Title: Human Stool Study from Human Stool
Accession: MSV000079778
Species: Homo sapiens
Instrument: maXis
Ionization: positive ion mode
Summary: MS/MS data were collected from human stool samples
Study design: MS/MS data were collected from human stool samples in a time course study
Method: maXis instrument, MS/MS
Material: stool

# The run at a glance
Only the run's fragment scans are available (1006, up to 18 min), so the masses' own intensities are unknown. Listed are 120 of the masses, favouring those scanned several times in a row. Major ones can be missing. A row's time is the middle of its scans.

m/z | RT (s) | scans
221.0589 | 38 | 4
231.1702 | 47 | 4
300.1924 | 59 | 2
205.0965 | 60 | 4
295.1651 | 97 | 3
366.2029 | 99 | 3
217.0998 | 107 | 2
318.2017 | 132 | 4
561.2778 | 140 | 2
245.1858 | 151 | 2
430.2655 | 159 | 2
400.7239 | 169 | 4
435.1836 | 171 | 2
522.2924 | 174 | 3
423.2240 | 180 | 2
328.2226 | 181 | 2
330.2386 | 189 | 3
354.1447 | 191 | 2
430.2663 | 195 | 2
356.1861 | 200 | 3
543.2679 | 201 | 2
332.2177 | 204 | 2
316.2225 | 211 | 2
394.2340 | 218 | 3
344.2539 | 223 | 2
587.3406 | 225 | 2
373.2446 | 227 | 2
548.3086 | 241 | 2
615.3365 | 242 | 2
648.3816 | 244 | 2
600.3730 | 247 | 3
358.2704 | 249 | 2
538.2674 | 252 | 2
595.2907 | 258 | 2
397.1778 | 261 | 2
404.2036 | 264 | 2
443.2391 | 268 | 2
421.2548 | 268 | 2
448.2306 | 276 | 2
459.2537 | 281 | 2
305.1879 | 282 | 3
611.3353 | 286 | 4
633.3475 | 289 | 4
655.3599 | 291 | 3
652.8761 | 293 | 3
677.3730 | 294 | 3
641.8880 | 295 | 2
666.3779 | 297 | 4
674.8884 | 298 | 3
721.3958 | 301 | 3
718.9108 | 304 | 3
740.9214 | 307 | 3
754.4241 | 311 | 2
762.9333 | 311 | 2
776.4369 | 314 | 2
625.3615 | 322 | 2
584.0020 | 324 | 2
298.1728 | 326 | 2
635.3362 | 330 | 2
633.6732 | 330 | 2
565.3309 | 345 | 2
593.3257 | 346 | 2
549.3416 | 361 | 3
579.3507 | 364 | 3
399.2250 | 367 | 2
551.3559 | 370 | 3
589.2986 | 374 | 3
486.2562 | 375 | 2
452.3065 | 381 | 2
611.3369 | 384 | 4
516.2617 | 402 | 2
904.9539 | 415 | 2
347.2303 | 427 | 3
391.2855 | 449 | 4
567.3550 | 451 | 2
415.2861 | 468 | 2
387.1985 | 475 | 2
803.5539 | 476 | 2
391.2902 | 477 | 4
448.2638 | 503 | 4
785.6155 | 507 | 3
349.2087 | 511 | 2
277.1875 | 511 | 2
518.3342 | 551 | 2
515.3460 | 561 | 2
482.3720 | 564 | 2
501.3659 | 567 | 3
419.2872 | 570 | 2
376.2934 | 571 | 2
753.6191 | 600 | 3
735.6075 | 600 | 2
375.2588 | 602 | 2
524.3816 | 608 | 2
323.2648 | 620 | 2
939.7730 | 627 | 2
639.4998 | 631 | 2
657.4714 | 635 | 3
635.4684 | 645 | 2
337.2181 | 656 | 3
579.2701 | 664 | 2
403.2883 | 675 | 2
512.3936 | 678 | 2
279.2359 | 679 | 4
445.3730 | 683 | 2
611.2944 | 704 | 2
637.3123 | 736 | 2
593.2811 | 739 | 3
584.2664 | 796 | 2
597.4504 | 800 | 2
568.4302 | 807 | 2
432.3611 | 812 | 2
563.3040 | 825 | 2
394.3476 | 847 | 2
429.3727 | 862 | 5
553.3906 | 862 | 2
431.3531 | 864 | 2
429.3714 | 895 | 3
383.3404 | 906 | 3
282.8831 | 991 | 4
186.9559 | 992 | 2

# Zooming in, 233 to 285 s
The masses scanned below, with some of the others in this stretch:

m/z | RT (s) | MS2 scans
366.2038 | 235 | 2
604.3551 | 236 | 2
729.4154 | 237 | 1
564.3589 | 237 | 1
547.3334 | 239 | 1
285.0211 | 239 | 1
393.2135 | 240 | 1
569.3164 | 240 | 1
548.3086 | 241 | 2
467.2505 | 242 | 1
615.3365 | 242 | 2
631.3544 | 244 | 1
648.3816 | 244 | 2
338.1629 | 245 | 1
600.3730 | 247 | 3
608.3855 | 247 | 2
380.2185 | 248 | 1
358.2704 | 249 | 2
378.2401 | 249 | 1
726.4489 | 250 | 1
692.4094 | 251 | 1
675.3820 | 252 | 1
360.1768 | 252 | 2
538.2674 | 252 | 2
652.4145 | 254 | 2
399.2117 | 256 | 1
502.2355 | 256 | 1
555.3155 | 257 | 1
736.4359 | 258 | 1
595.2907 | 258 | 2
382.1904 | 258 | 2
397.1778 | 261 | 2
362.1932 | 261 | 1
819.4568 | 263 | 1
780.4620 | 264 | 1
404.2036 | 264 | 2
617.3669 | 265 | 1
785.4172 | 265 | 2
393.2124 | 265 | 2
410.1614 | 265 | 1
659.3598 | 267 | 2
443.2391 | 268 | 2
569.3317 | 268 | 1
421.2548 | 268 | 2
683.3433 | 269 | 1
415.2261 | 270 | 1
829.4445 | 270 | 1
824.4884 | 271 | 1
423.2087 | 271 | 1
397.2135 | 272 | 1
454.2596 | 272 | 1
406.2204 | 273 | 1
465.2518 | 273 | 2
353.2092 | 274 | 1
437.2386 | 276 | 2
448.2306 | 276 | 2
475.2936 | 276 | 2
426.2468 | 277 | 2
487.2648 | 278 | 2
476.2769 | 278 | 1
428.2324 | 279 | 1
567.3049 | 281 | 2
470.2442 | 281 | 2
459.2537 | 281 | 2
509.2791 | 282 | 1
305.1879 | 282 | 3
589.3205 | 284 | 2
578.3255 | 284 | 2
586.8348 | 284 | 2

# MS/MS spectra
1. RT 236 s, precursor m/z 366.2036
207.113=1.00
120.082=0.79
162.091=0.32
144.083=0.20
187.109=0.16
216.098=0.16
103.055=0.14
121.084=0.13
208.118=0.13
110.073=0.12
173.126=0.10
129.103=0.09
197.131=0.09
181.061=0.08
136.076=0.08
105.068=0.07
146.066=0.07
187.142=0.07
[M+H]+ of C18H27N3O5; a weak lead is Ser-Phe-Leu, CC(C)CC(NC(=O)C(Cc1ccccc1)NC(=O)C(N)CO)C(=O)O or something close to it. Estimated probability 0.50.
Chance of each structure for C18H27N3O5 [M+H]+: Ser-Phe-Ile, CCC(C)C(NC(=O)C(Cc1ccccc1)NC(=O)C(N)CO)C(=O)O, p=6%; Ser-Phe-Leu, CC(C)CC(NC(=O)C(Cc1ccccc1)NC(=O)C(N)CO)C(=O)O, p=6%; none of these, p=88%
Peak formulas, by exact mass: m/z 103.055 C8H7+; m/z 120.082 C8H10N+; m/z 129.103 C6H13N2O+; m/z 136.076 C8H10NO+; m/z 162.091 C10H12NO+; m/z 173.126 C8H17N2O2+; m/z 181.061 C8H9N2O3+; m/z 187.109 C8H15N2O3+; m/z 187.142 C9H19N2O2+; m/z 197.131 C15H17+; m/z 207.113 C11H15N2O2+; m/z 216.098 C8H14N3O4+

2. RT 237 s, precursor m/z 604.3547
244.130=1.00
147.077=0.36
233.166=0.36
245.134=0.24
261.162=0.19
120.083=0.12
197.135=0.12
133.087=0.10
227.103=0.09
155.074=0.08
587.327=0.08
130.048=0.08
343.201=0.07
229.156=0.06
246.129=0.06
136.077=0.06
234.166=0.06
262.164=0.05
Ion C26H54NO14+, likely [M+NH4]+ of C26H50O14; structure open. A better scan would help confirm this. Estimated probability 0.85.
Peak formulas, by exact mass: m/z 133.087 C6H13O3+; m/z 197.135 C15H17+; m/z 229.156 C16H21O+; m/z 246.129 C18H16N+; m/z 261.162 C20H21+; m/z 587.327 C26H51O14+

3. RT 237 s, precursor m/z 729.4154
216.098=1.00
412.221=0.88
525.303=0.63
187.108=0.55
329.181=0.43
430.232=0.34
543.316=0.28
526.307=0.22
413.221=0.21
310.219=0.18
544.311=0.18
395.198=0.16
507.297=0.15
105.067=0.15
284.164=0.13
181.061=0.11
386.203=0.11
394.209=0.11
Ion formula probably C32H57N8O11+. Estimated probability 0.69.
Peak formulas, by exact mass: m/z 105.067 C3H9N2O2+; m/z 181.061 C8H9N2O3+; m/z 187.108 C8H15N2O3+

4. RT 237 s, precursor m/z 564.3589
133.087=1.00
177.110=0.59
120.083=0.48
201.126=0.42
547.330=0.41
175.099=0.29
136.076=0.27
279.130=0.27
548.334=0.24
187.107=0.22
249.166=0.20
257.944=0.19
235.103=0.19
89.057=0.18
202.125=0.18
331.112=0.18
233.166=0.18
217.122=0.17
Ion formula probably C24H54NO13+. Estimated probability 0.60.
Peak formulas, by exact mass: m/z 133.087 C6H13O3+; m/z 201.126 C14H17O+; m/z 217.122 C14H17O2+; m/z 249.166 C19H21+; m/z 547.330 C24H51O13+; m/z 548.334 C23H50NO13+

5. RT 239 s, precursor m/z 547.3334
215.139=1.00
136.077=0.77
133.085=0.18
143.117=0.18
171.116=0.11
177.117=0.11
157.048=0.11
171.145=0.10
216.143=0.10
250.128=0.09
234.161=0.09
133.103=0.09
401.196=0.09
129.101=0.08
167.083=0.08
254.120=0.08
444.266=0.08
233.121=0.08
Ion formula probably C24H51O13+. A better scan would help confirm this. Much of the strong signal is not assigned to this ion.

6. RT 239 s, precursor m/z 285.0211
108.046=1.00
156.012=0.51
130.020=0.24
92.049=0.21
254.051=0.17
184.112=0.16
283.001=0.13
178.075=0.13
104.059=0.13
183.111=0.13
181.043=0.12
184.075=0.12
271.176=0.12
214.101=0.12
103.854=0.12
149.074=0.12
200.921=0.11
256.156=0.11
The ion is C10H10ClN4O2S+.

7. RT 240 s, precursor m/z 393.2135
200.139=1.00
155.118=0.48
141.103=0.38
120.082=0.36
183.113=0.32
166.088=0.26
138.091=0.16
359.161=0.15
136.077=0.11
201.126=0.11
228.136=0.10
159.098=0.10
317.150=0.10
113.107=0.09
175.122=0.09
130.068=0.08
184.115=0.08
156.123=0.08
Ion C19H29N4O5+, likely [M+H]+ of C19H28N4O5; structure open. Estimated probability 0.80.
Chance of each structure for C19H28N4O5 [M+H]+: Gln-Val-Phe, CC(C)C(NC(=O)C(N)CCC(N)=O)C(=O)NC(Cc1ccccc1)C(=O)O, p=9%; Asn-Leu-Phe, CC(C)CC(NC(=O)C(N)CC(N)=O)C(=O)NC(Cc1ccccc1)C(=O)O, p=6%; Asn-Ile-Phe, CCC(C)C(NC(=O)C(N)CC(N)=O)C(=O)NC(Cc1ccccc1)C(=O)O, p=5%; none of these, p=80%
Peak formulas, by exact mass: m/z 113.107 C6H13N2+; m/z 120.082 C8H10N+; m/z 136.077 C8H10NO+; m/z 138.091 C8H12NO+; m/z 141.103 C7H13N2O+; m/z 155.118 C8H15N2O+; m/z 166.088 C9H12NO2+; m/z 175.122 C11H15N2+; m/z 183.113 C9H15N2O2+; m/z 200.139 C9H18N3O2+; m/z 317.150 C17H21N2O4+

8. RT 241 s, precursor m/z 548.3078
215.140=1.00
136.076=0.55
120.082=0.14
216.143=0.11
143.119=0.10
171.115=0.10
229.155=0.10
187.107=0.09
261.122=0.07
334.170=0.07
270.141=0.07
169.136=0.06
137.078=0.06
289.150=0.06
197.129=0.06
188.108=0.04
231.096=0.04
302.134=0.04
Unassigned.

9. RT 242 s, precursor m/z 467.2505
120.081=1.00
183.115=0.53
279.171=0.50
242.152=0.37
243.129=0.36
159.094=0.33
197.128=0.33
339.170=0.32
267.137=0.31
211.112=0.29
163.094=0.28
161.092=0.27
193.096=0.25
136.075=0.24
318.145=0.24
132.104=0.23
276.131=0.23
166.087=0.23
Ion C22H35N4O7+, likely [M+H]+ of C22H34N4O7; structure open. A better scan would help confirm this. Estimated probability 0.78.
Peak formulas, by exact mass: m/z 120.081 C8H10N+; m/z 136.075 C8H10NO+; m/z 161.092 C6H13N2O3+; m/z 166.087 C9H12NO2+; m/z 193.096 C10H13N2O2+; m/z 197.128 C10H17N2O2+; m/z 211.112 C15H15O+; m/z 243.129 C6H19N4O6+; m/z 267.137 C13H19N2O4+

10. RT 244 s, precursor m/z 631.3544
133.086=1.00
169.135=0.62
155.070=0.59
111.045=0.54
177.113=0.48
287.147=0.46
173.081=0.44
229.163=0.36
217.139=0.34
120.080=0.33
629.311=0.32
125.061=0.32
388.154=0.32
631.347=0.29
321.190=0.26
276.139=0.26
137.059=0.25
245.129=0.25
Unknown.

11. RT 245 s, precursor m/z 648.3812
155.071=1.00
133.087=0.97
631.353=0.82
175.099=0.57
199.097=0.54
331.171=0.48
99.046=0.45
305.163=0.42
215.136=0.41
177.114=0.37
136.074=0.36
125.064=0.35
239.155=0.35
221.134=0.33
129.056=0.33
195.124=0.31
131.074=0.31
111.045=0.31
Ion formula probably C28H58NO15+. A better scan would help confirm this. Estimated probability 0.75.
Peak formulas, by exact mass: m/z 111.045 C6H7O2+; m/z 129.056 C6H9O3+; m/z 133.087 C6H13O3+; m/z 155.071 C8H11O3+; m/z 177.114 C8H17O4+; m/z 195.124 C8H19O5+; m/z 199.097 C10H15O4+; m/z 221.134 C17H17+; m/z 331.171 C23H23O2+; m/z 631.353 C28H55O15+

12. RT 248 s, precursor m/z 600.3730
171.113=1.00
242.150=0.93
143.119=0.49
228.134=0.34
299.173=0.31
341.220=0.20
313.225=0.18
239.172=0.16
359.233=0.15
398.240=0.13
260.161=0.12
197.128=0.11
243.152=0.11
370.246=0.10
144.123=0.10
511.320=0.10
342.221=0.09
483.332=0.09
Ion C27H50N7O8+, likely [M+H]+ of C27H49N7O8; structure open. Estimated probability 0.90.
Peak formulas, by exact mass: m/z 143.119 C7H15N2O+; m/z 171.113 C8H15N2O2+; m/z 197.128 C10H17N2O2+; m/z 228.134 C10H18N3O3+; m/z 239.172 C8H23N4O4+; m/z 242.150 C11H20N3O3+; m/z 483.332 C23H43N6O5+; m/z 511.320 C24H43N6O6+

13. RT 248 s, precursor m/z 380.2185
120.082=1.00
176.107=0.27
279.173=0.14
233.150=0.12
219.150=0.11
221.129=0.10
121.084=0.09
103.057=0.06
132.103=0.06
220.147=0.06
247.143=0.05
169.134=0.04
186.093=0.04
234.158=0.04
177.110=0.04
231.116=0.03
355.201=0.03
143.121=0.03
Ion C19H30N3O5+, likely [M+H]+ of C19H29N3O5; structure open. A better scan would help confirm this. Estimated probability 0.71.
Chance of each structure for C19H29N3O5 [M+H]+: Thr-Phe-Ile, CCC(C)C(NC(=O)C(Cc1ccccc1)NC(=O)C(N)C(C)O)C(=O)O, p=14%; Phe-Thr-Ile, CCC(C)C(NC(=O)C(NC(=O)C(N)Cc1ccccc1)C(C)O)C(=O)O, p=9%; Phe-Ile-Thr, CCC(C)C(NC(=O)C(N)Cc1ccccc1)C(=O)NC(C(=O)O)C(C)O, p=7%; Thr-Phe-Leu, CC(C)CC(NC(=O)C(Cc1ccccc1)NC(=O)C(N)C(C)O)C(=O)O, p=4%; Phe-Thr-Leu, CC(C)CC(NC(=O)C(NC(=O)C(N)Cc1ccccc1)C(C)O)C(=O)O, p=4%; none of these, p=62%
Peak formulas, by exact mass: m/z 120.082 C8H10N+; m/z 132.103 C6H14NO2+; m/z 169.134 C9H17N2O+; m/z 176.107 C11H14NO+; m/z 219.150 C13H19N2O+; m/z 221.129 C12H17N2O2+; m/z 233.150 C10H21N2O4+; m/z 247.143 C14H19N2O2+

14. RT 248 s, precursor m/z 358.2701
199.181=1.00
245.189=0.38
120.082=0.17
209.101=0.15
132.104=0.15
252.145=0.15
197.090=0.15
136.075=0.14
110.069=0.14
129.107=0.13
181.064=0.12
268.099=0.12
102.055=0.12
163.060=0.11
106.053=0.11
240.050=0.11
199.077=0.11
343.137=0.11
Ion formula probably C18H36N3O4+. A better scan would help confirm this. Estimated probability 0.83.
Chance of each structure for C18H35N3O4 [M+H]+: Leu-leu-leu, CC(C)CC(N)C(=O)NC(CC(C)C)C(=O)NC(CC(C)C)C(=O)O, p=16%; Ile-Ile-Ile, CCC(C)C(N)C(=O)NC(C(=O)NC(C(=O)O)C(C)CC)C(C)CC, p=8%; Leu-Ile-Ile, CCC(C)C(NC(=O)C(NC(=O)C(N)CC(C)C)C(C)CC)C(=O)O, p=5%; Leu-Leu-Ile, CCC(C)C(NC(=O)C(CC(C)C)NC(=O)C(N)CC(C)C)C(=O)O, p=3%; none of these, p=68%
Peak formulas, by exact mass: m/z 102.055 C4H8NO2+; m/z 120.082 C8H10N+; m/z 132.104 C6H14NO2+; m/z 136.075 C8H10NO+; m/z 181.064 C13H9O+; m/z 199.181 C11H23N2O+

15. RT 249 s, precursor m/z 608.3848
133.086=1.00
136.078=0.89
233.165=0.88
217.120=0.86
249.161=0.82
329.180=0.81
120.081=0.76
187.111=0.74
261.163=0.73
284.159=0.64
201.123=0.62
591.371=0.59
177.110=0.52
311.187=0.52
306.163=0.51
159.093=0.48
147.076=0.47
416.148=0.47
The ion is C26H58NO14+. A better scan would help confirm this. Much of the strong signal is not assigned to this ion.

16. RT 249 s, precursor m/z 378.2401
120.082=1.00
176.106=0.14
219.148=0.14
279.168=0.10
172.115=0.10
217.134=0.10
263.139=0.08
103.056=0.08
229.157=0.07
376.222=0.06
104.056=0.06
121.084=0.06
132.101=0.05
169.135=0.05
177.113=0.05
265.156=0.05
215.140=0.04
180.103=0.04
Ion C20H32N3O4+, likely [M+H]+ of C20H31N3O4; structure open. Estimated probability 0.77.
Chance of each structure for C20H31N3O4 [M+H]+: Phe-Val-Ile, CCC(C)C(NC(=O)C(NC(=O)C(N)Cc1ccccc1)C(C)C)C(=O)O, p=22%; Phe-Ile-Val, CCC(C)C(NC(=O)C(N)Cc1ccccc1)C(=O)NC(C(=O)O)C(C)C, p=8%; Phe-Val-Leu, CC(C)CC(NC(=O)C(NC(=O)C(N)Cc1ccccc1)C(C)C)C(=O)O, p=7%; Val-Phe-Ile, CCC(C)C(NC(=O)C(Cc1ccccc1)NC(=O)C(N)C(C)C)C(=O)O, p=5%; none of these, p=58%
Peak formulas, by exact mass: m/z 120.082 C8H10N+; m/z 132.101 C6H14NO2+; m/z 169.135 C9H17N2O+; m/z 176.106 C11H14NO+; m/z 215.140 C10H19N2O3+; m/z 217.134 C13H17N2O+; m/z 219.148 C13H19N2O+; m/z 263.139 C14H19N2O3+; m/z 279.168 C15H23N2O3+

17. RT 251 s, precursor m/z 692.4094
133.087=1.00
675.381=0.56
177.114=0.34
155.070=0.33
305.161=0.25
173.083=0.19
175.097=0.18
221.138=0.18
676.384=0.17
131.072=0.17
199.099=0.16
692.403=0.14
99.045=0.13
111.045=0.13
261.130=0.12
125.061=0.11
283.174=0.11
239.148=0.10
Ion formula probably C30H62NO16+. Estimated probability 0.52.
Peak formulas, by exact mass: m/z 99.045 C5H7O2+; m/z 111.045 C6H7O2+; m/z 125.061 C7H9O2+; m/z 131.072 C6H11O3+; m/z 133.087 C6H13O3+; m/z 155.070 C8H11O3+; m/z 175.097 C8H15O4+; m/z 177.114 C8H17O4+; m/z 221.138 C10H21O5+; m/z 239.148 C10H23O6+; m/z 283.174 C12H27O7+; m/z 305.161 C14H25O7+; m/z 675.381 C30H59O16+; m/z 692.403 C30H62NO16+ precursor

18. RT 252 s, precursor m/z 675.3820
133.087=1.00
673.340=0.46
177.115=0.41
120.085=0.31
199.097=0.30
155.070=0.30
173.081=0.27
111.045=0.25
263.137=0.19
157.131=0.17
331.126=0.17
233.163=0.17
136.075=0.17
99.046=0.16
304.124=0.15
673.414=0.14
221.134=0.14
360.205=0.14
Ion C30H59O16+, likely [M+H]+ of C30H58O16; structure open. A better scan would help confirm this. Estimated probability 0.79.
Chance of each structure for C30H58O16 [M+H]+: O=C(CCCCC(=O)OCCOCCOCCOCCOCCOCCO)OCCOCCOCCOCCOCCOCCO (in silico), p=5%; O=C(O)CCCCC(=O)OCCOCCOCCOCCOCCOCCOCCOCCOCCOCCOCCOCCO, p=3%; OCCOCCOCCOCCOCCOCCOC1COC2C(OCCOCCOCCOCCOCCOCCO)COC12 (in silico), p=3%; none of these, p=89%
Peak formulas, by exact mass: m/z 99.046 C5H7O2+; m/z 111.045 C6H7O2+; m/z 133.087 C6H13O3+; m/z 155.070 C8H11O3+; m/z 173.081 C8H13O4+; m/z 199.097 C10H15O4+; m/z 221.134 C17H17+; m/z 331.126 C11H23O11+

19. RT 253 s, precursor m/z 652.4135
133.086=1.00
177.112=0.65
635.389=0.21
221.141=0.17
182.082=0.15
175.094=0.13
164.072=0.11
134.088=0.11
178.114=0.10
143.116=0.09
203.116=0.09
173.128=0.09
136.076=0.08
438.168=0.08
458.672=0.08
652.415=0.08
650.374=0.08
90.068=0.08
Likely HO-PEG14-OH, OCCOCCOCCOCCOCCOCCOCCOCCOCCOCCOCCOCCOCCOCCO (C28H58O15, [M+NH4]+). Estimated probability 0.85.
Chance of each structure for C28H58O15 [M+NH4]+: HO-PEG14-OH, OCCOCCOCCOCCOCCOCCOCCOCCOCCOCCOCCOCCOCCOCCO, p=85%; none of these, p=15%
Peak formulas, by exact mass: m/z 133.086 C6H13O3+; m/z 164.072 C9H10NO2+; m/z 177.112 C8H17O4+; m/z 182.082 C9H12NO3+; m/z 635.389 C28H59O15+; m/z 652.415 C28H62NO15+ precursor

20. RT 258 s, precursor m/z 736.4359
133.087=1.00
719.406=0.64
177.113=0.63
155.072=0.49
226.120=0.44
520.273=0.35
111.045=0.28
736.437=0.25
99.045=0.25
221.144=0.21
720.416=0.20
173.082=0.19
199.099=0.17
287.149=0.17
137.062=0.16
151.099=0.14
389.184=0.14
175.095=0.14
Losses from the precursor: NH3 to 719.406. Formula candidates: C36H67NO12P+ 0.37.

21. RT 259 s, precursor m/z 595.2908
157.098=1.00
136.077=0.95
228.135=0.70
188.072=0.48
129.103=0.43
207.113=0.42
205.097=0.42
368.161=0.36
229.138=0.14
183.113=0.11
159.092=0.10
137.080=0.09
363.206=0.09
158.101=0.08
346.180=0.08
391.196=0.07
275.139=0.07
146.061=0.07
Ion C30H39N6O7+, likely [M+H]+ of C30H38N6O7; structure open. Estimated probability 0.98.
Peak formulas, by exact mass: m/z 129.103 C6H13N2O+; m/z 136.077 C8H10NO+; m/z 146.061 C9H8NO+; m/z 157.098 C7H13N2O2+; m/z 159.092 C10H11N2+; m/z 183.113 C9H15N2O2+; m/z 188.072 C11H10NO2+; m/z 205.097 C11H13N2O2+; m/z 207.113 C11H15N2O2+; m/z 228.135 C10H18N3O3+; m/z 275.139 C15H19N2O3+

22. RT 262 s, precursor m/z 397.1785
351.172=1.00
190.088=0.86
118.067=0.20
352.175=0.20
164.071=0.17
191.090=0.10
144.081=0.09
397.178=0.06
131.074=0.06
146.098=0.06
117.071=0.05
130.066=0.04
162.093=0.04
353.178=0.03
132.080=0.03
Putatively Benazeprilat (C22H24N2O5, [M+H]+): O=C(O)CN1C(=O)C(NC(CCc2ccccc2)C(=O)O)CCc2ccccc21 Stereochemistry is not determined. (Organic acids and derivatives > Carboxylic acids and derivatives).
Peak formulas, by exact mass: m/z 117.071 C9H9+; m/z 118.067 C8H8N+; m/z 130.066 C9H8N+; m/z 144.081 C10H10N+; m/z 146.098 C10H12N+; m/z 162.093 C10H12NO+; m/z 164.071 C9H10NO2+; m/z 190.088 C11H12NO2+; m/z 351.172 C21H23N2O3+; m/z 397.178 C22H25N2O5+ precursor

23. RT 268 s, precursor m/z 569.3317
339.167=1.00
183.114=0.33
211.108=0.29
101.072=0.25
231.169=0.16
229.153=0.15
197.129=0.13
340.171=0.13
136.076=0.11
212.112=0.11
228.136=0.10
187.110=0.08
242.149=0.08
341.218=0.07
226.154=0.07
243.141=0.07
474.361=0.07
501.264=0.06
Fragments with one fitting formula: 101.072 C4H9N2O+.

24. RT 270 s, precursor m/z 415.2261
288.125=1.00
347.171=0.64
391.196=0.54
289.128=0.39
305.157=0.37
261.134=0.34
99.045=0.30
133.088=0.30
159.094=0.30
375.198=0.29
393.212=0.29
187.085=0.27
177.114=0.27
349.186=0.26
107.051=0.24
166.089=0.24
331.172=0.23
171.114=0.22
No confident match or formula.

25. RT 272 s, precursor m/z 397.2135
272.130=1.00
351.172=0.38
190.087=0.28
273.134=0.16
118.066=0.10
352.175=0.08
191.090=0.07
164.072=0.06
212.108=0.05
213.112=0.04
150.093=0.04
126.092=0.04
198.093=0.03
Losses from the precursor: C2H6O to 351.172. Formula candidates: C23H29N2O4+ 0.19.

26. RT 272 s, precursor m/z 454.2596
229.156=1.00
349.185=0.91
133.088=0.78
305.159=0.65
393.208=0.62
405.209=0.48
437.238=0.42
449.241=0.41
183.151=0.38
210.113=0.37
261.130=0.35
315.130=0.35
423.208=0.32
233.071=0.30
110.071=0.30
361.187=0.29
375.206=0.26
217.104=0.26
Ion formula probably C18H41NNaO10+. This ion alone may not settle the call. Estimated probability 0.51.
Peak formulas, by exact mass: m/z 261.130 C10H22NaO6+; m/z 305.159 C12H26NaO7+; m/z 315.130 C11H23O10+; m/z 393.208 C16H34NaO9+; m/z 437.238 C18H38NaO10+

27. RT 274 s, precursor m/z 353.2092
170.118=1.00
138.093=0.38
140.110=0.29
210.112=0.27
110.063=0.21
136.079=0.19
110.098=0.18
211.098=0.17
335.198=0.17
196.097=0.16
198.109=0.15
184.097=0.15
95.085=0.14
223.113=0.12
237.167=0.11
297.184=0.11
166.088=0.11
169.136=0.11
Ion formula probably C18H29N2O5+. A better scan would help confirm this. Estimated probability 0.80.
Peak formulas, by exact mass: m/z 95.085 C7H11+; m/z 110.098 C7H12N+; m/z 166.088 C9H12NO2+; m/z 170.118 C9H16NO2+; m/z 184.097 C9H14NO3+; m/z 196.097 C10H14NO3+; m/z 210.112 C11H16NO3+; m/z 211.098 C11H15O4+; m/z 223.113 C16H15O+; m/z 237.167 C11H25O5+; m/z 297.184 C15H25N2O4+; m/z 335.198 C18H27N2O4+

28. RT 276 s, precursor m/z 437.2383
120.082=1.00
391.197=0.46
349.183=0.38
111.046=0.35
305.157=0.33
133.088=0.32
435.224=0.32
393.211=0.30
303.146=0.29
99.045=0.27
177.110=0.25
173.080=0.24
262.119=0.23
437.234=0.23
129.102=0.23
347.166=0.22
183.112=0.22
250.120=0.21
Losses from the precursor: C2H6O to 391.197. Fragments with one fitting formula: 111.046 C6H7O2+.

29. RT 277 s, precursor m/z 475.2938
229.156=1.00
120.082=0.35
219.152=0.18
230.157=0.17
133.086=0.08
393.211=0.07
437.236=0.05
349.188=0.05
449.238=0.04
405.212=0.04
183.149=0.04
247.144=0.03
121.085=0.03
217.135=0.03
Ion C25H39N4O5+, likely [M+H]+ of C25H38N4O5; structure open. Estimated probability 0.95.
Chance of each structure for C25H38N4O5 [M+H]+: CCC(C)C(NC(=O)C1CCCN1C(=O)C(Cc1ccccc1)NC(=O)C(N)C(C)C)C(=O)O (in silico), p=12%; CC(C)CC(NC(=O)C1CCCN1C(=O)C(Cc1ccccc1)NC(=O)C(N)C(C)C)C(=O)O (in silico), p=5%; none of these, p=83%
Peak formulas, by exact mass: m/z 120.082 C8H10N+; m/z 219.152 C13H19N2O+; m/z 229.156 C11H21N2O3+; m/z 393.211 C19H29N4O5+

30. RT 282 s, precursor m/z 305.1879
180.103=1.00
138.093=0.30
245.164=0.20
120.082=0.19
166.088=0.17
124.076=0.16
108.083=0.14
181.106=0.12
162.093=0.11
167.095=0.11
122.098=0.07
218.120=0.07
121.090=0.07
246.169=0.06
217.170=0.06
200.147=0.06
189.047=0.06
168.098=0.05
The ion is C17H25N2O3+. Estimated probability 0.98.
Peak formulas, by exact mass: m/z 120.082 C8H10N+; m/z 122.098 C8H12N+; m/z 124.076 C7H10NO+; m/z 138.093 C8H12NO+; m/z 166.088 C9H12NO2+; m/z 180.103 C10H14NO2+; m/z 217.170 C14H21N2+; m/z 218.120 C13H16NO2+; m/z 245.164 C15H21N2O+

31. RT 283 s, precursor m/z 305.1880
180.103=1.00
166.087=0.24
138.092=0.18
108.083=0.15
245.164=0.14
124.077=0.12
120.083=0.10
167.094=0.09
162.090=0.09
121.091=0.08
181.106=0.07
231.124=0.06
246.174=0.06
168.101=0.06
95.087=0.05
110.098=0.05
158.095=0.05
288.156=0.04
The ion is C17H25N2O3+. Estimated probability 0.98.
Peak formulas, by exact mass: m/z 95.087 C7H11+; m/z 108.083 C7H10N+; m/z 110.098 C7H12N+; m/z 120.083 C8H10N+; m/z 124.077 C7H10NO+; m/z 138.092 C8H12NO+; m/z 158.095 C11H12N+; m/z 162.090 C10H12NO+; m/z 166.087 C9H12NO2+; m/z 168.101 C9H14NO2+; m/z 180.103 C10H14NO2+; m/z 245.164 C15H21N2O+

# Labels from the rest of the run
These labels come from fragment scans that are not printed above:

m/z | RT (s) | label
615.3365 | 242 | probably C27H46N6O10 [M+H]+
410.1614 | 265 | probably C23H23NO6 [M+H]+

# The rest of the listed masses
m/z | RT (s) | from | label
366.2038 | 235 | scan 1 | tentatively Ser-Phe-Leu or an isomer, C18H27N3O5 [M+H]+
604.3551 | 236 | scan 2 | probably C26H50O14 [M+NH4]+, in a PEG-type series, so probably a contaminant
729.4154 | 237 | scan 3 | tentatively C32H57N8O11+
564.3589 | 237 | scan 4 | tentatively C24H54NO13+
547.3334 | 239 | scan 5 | tentatively C24H51O13+ (the spectrum may be mixed)
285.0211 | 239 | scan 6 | probably C10H10ClN4O2S+
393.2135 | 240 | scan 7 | probably C19H28N4O5 [M+H]+
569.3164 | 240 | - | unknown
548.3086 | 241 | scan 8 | unknown
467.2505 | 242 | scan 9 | probably C22H34N4O7 [M+H]+
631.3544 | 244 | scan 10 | unknown
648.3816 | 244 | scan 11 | tentatively C28H58NO15+, in a PEG-type series, so probably a contaminant
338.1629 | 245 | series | likely an ethoxylated polymer, one of a series 44.026 Da apart in neutral mass
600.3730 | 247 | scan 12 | probably C27H49N7O8 [M+H]+
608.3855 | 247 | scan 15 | probably C26H58NO14+ (the spectrum may be mixed)
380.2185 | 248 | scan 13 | probably C19H29N3O5 [M+H]+
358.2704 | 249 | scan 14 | tentatively C18H36N3O4+
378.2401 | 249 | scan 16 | probably C20H31N3O4 [M+H]+
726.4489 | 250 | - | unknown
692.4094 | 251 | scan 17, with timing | probably [M+NH4]+ of the molecule that gives 675.3820 (C30H58O16)
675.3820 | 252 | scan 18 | probably C30H58O16 [M+H]+
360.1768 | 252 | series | likely an ethoxylated polymer, one of a series 44.026 Da apart in neutral mass
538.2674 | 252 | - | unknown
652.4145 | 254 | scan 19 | likely HO-PEG14-OH, C28H58O15 [M+NH4]+, usually a lab contaminant
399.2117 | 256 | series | likely an ethoxylated polymer, one of a series 44.026 Da apart in neutral mass
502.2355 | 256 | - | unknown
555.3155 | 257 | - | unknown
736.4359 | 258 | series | likely an ethoxylated polymer, one of a series 44.026 Da apart in neutral mass
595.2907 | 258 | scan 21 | probably C30H38N6O7 [M+H]+
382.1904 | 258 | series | likely an ethoxylated polymer, one of a series 44.026 Da apart in neutral mass
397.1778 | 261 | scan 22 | putatively Benazeprilat, C22H24N2O5 [M+H]+
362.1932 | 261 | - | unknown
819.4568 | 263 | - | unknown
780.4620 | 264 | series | likely an ethoxylated polymer, one of a series 44.026 Da apart in neutral mass
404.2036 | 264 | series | likely an ethoxylated polymer, one of a series 44.026 Da apart in neutral mass
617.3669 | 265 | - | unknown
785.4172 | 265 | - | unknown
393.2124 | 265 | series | likely an ethoxylated polymer, one of a series 44.026 Da apart in neutral mass
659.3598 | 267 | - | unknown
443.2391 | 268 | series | likely an ethoxylated polymer, one of a series 44.026 Da apart in neutral mass
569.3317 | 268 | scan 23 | unknown
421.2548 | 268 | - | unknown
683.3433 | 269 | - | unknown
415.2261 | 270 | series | likely an ethoxylated polymer, one of a series 44.026 Da apart in neutral mass
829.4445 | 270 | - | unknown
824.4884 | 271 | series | likely an ethoxylated polymer, one of a series 44.026 Da apart in neutral mass
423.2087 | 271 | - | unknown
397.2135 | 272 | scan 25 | unknown
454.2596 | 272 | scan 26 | tentatively C18H41NNaO10+
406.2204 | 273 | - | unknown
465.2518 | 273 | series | likely an ethoxylated polymer, one of a series 44.026 Da apart in neutral mass
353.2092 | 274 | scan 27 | tentatively C18H29N2O5+
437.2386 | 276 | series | likely an ethoxylated polymer, one of a series 44.026 Da apart in neutral mass
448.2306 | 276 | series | likely an ethoxylated polymer, one of a series 44.026 Da apart in neutral mass
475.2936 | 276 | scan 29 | probably C25H38N4O5 [M+H]+
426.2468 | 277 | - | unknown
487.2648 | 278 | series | likely an ethoxylated polymer, one of a series 44.026 Da apart in neutral mass
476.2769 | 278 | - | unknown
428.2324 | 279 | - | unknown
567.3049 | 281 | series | likely an ethoxylated polymer, one of a series 44.026 Da apart in neutral mass
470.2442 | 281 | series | likely an ethoxylated polymer, one of a series 44.026 Da apart in neutral mass
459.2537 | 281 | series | likely an ethoxylated polymer, one of a series 44.026 Da apart in neutral mass
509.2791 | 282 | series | likely an ethoxylated polymer, one of a series 44.026 Da apart in neutral mass
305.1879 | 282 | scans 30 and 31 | C17H25N2O3+
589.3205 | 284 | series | likely an ethoxylated polymer, one of a series 44.026 Da apart in neutral mass
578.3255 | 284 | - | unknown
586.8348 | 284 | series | likely an ethoxylated polymer, one of a series 44.026 Da apart in neutral mass

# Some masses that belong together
- At 252 s, 2 masses probably come from one molecule, C30H58O16: 675.3820 [M+H]+ and 692.4094 [M+NH4]+.